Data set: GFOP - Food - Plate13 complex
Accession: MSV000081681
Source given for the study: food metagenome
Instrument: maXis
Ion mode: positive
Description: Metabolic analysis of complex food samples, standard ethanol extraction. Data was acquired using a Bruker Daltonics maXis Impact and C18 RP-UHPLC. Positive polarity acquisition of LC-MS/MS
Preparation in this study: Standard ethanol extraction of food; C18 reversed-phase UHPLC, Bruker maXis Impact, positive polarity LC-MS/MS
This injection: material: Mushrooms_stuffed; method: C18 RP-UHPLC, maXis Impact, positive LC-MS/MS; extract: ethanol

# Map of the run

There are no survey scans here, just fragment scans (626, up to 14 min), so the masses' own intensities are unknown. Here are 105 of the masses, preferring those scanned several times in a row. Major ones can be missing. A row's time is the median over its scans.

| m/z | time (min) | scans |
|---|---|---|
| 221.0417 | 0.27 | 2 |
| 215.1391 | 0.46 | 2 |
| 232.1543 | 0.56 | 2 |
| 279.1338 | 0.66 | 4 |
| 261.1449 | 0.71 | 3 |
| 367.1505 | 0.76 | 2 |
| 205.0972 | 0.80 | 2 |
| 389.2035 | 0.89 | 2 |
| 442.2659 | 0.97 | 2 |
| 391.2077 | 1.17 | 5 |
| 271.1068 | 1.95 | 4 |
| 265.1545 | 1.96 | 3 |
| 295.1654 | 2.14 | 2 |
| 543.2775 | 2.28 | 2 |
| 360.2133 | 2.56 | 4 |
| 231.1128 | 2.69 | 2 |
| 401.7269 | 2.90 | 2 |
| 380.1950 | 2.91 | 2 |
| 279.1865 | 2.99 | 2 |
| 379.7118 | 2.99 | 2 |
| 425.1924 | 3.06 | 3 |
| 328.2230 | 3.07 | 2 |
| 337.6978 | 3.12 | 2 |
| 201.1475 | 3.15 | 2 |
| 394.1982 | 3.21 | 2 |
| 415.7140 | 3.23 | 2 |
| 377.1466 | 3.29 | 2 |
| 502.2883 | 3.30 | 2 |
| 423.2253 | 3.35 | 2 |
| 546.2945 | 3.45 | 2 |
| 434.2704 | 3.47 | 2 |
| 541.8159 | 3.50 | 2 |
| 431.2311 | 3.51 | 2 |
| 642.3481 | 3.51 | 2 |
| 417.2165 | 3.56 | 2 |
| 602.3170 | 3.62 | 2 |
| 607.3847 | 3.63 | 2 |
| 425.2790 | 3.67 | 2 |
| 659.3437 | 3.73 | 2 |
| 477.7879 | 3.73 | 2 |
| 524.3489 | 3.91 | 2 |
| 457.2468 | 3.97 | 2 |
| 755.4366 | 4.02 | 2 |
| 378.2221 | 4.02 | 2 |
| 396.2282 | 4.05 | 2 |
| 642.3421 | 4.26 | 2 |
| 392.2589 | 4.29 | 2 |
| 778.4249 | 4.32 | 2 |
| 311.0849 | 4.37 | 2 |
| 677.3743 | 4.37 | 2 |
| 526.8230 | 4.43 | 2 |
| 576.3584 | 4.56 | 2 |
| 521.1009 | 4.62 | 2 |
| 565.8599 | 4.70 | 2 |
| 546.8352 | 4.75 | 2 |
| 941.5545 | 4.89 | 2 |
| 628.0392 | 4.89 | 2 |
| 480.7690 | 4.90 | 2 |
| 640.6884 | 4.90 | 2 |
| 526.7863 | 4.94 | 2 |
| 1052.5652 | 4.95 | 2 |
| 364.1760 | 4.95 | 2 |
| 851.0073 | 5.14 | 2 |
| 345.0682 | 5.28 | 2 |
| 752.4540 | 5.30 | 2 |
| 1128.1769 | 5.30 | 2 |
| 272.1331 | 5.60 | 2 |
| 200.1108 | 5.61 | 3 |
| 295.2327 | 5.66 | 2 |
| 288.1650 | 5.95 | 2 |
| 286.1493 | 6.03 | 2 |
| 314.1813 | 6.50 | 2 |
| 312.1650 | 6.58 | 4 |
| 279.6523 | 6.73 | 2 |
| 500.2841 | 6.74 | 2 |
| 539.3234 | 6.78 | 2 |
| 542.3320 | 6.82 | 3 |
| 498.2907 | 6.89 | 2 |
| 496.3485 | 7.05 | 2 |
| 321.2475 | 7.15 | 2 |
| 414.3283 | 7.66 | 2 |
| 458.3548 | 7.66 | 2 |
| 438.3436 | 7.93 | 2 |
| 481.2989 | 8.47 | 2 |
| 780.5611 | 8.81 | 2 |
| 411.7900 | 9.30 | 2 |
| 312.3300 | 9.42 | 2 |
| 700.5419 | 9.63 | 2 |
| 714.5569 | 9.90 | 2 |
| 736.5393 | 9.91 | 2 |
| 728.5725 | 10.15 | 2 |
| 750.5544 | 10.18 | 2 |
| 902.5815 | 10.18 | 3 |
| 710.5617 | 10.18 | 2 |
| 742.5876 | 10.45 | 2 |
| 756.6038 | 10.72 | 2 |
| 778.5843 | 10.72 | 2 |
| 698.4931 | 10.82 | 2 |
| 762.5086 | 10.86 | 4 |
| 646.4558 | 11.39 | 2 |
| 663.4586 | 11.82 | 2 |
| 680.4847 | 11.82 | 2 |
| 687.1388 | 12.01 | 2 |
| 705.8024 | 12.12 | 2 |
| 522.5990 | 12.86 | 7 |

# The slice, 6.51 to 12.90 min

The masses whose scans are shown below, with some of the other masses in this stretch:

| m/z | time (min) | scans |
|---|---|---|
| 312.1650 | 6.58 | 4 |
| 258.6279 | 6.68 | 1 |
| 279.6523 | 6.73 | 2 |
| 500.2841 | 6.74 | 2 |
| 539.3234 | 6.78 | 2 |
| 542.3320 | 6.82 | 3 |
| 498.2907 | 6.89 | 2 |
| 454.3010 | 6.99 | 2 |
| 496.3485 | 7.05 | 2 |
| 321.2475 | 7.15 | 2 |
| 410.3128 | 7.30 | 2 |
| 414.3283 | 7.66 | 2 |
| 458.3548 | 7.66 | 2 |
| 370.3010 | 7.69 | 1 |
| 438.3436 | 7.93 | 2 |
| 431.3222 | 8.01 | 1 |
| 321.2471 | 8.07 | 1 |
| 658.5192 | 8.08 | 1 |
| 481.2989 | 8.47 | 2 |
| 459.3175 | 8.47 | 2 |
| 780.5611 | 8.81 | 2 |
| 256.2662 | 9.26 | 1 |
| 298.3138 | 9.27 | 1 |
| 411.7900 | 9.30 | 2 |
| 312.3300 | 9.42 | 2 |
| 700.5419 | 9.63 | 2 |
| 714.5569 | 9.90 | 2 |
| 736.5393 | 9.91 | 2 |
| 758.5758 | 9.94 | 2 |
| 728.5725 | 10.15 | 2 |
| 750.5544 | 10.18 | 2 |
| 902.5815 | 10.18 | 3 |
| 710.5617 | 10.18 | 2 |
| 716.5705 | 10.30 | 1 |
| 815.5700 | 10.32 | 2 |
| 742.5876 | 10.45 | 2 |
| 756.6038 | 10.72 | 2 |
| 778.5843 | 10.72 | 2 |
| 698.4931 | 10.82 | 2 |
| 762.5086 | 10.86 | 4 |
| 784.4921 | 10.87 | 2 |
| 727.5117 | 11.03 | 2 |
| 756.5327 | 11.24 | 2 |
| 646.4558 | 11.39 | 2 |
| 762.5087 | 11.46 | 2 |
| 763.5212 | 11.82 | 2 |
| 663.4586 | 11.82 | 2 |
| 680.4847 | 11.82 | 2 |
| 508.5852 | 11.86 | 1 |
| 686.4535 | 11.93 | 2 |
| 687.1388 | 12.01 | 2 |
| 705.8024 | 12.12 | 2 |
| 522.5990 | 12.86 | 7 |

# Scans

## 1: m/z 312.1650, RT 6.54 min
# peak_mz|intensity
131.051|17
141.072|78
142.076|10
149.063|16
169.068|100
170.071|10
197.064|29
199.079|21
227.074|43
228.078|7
Tentative composition C16H26NO3S+.
Peaks:
227.074 C11H15O3S+ (loss of C5H11N)
199.079 C10H15O2S+
197.064 C10H13O2S+
169.068 C9H13OS+
149.063 C6H13O2S+

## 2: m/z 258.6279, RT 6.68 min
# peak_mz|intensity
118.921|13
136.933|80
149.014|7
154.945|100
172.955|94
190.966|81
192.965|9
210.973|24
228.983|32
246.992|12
Reads as inorganic or metal-containing ion.

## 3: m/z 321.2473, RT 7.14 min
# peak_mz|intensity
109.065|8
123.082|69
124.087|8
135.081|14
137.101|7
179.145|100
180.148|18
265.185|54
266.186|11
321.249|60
Neutral losses: C4H8 to 265.185. Low-mass fragments fit 109.065 C7H9O+. Formula: undetermined. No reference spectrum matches.

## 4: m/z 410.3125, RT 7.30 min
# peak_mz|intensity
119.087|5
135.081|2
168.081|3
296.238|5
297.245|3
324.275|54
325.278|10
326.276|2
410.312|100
Formula: undetermined. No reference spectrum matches.

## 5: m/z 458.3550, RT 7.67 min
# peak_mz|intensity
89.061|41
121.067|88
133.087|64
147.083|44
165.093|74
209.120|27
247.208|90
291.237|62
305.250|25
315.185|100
Low-mass fragments fit 133.087 C6H13O3+. Commonly read as 133.087 (polyethylene glycol unit), though other structures fit. Formula: undetermined. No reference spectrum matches.

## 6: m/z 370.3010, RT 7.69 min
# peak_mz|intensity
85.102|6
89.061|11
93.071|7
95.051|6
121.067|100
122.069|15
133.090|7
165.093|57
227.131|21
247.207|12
Low-mass fragments fit 93.071 C7H9+, 89.061 C4H9O2+. Formula: undetermined. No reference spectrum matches.

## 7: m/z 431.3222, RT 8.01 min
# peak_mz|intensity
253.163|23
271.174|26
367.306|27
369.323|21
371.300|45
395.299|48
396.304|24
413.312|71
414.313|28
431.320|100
Neutral losses: H2O to 413.312, 2 H2O to 395.299, C2H4O2 to 371.300, CH2O2 + H2O to 367.306. Formula: undetermined. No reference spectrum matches.

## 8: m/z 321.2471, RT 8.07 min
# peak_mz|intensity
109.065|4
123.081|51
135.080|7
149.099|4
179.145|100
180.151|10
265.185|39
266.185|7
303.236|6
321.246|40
Neutral losses: C4H8 to 265.185. Formula: undetermined. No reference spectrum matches.

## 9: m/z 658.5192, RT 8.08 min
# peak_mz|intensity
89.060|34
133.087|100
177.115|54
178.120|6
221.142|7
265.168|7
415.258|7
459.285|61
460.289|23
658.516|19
Low-mass fragments fit 133.087 C6H13O3+, 89.060 C4H9O2+. Commonly read as 133.087 (polyethylene glycol unit), 89.060 (polyethylene glycol unit), though other structures fit. Formula: undetermined. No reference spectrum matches.

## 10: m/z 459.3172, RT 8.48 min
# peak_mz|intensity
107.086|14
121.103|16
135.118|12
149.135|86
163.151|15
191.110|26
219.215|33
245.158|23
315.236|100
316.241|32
Low-mass fragments fit 107.086 C8H11+. Formula: undetermined. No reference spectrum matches.

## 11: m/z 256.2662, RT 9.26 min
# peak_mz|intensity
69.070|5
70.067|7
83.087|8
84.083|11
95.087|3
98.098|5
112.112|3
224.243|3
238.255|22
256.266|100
Neutral losses: H2O to 238.255. Formula: undetermined. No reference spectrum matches.

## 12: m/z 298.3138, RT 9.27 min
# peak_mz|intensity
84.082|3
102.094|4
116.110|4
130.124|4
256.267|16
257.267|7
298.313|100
Neutral losses: C3H6 to 256.267. Low-mass fragments fit 84.082 C5H10N+. Commonly read as 84.082 (lysine or pipecolate immonium), though other structures fit. Formula: undetermined. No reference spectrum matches.

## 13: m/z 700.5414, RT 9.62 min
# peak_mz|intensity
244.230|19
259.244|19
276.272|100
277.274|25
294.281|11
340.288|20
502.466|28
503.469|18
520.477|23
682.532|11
Tentative composition C39H74NO9+. This scan alone may not settle the call.

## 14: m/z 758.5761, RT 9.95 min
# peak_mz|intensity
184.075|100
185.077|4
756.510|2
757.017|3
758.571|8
A weak lead: PC 34:2, C42H80NO8P, [M+H]+.

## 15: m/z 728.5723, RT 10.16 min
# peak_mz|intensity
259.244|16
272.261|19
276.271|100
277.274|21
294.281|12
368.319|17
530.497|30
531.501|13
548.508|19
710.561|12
Neutral losses: H2O to 710.561, C6H12O6 to 548.508. Formula: undetermined. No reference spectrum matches.

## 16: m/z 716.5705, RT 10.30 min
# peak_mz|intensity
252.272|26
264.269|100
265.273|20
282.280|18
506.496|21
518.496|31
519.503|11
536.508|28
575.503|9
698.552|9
A weak lead: HexCer 34:1;O3, C40H77NO9, [M+H]+. This scan alone may not settle the call.
Peaks:
698.552 C40H76NO8+ (loss of H2O)
575.503 C37H67O4+
518.496 C34H64NO2+
282.280 C18H36NO+
264.269 C18H34N+

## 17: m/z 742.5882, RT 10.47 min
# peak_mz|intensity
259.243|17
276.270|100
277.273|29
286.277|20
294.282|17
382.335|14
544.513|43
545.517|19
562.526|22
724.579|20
The ion is C42H80NO9+. This scan alone may not settle the call.

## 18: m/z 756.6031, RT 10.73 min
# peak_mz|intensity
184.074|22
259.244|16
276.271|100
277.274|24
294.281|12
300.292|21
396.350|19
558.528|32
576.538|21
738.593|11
Neutral losses: H2O to 738.593, C6H12O6 to 576.538. Formula: undetermined. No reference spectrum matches.

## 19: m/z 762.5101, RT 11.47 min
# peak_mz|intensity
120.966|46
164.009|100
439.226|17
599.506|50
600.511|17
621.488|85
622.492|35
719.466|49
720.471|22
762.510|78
Neutral losses: C2H8NO4P to 621.488. Formula: undetermined. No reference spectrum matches.

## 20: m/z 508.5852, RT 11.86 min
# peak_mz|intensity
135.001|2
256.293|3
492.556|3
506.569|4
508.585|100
Reads as inorganic or metal-containing ion.

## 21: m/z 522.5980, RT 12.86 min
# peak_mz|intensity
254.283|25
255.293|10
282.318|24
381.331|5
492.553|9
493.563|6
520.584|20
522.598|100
Tentative composition C36H76N+.

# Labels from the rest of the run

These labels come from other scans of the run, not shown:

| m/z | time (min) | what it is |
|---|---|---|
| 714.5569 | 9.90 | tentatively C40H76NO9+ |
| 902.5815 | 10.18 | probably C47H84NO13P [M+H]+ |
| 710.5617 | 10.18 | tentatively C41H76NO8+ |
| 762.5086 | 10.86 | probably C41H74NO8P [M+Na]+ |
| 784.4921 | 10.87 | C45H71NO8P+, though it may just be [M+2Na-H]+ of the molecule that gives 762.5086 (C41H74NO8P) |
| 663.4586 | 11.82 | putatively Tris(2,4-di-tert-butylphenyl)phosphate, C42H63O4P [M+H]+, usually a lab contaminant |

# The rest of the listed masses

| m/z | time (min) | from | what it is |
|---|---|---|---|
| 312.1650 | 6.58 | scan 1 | tentatively C16H26NO3S+ |
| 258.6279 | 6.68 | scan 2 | probably an inorganic or metal-containing ion |
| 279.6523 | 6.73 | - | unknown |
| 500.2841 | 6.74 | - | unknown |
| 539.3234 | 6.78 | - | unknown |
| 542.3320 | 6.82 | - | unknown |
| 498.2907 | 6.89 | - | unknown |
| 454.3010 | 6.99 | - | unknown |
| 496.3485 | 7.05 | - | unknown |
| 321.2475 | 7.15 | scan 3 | unknown |
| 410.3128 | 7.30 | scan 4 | unknown |
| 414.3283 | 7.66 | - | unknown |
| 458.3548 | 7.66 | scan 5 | unknown |
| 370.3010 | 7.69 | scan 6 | unknown |
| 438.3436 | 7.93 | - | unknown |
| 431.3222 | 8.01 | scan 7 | unknown |
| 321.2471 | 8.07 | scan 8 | unknown |
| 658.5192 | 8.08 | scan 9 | unknown |
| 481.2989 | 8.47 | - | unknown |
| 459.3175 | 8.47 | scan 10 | unknown |
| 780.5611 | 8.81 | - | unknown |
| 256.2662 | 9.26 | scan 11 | unknown |
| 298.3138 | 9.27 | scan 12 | unknown |
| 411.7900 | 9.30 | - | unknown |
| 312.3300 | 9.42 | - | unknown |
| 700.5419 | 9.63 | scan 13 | tentatively C39H74NO9+ |
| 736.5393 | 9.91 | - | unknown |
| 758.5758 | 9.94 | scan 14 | tentatively PC 34:2, C42H80NO8P [M+H]+ |
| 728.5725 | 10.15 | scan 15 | unknown |
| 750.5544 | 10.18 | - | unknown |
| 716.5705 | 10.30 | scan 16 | tentatively HexCer 34:1;O3, C40H77NO9 [M+H]+ |
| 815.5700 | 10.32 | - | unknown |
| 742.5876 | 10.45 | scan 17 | probably C42H80NO9+ |
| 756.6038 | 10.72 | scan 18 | unknown |
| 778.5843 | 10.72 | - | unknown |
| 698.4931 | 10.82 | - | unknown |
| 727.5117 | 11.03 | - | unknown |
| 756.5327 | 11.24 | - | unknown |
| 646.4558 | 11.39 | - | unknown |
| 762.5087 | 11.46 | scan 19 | unknown |
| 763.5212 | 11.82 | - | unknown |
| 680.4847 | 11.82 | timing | probably [M+NH4]+ of the molecule that gives 663.4586 (putatively Tris(2,4-di-tert-butylphenyl)phosphate), usually a lab contaminant |
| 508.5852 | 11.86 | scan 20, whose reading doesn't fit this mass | unknown |
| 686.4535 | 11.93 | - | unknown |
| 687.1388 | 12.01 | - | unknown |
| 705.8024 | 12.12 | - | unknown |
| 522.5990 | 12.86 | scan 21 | tentatively C36H76N+ |

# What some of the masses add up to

- At 11.82 min, 2 masses probably come from one molecule, putatively Tris(2,4-di-tert-butylphenyl)phosphate (C42H63O4P), usually a lab contaminant: 663.4586 [M+H]+ and 680.4847 [M+NH4]+.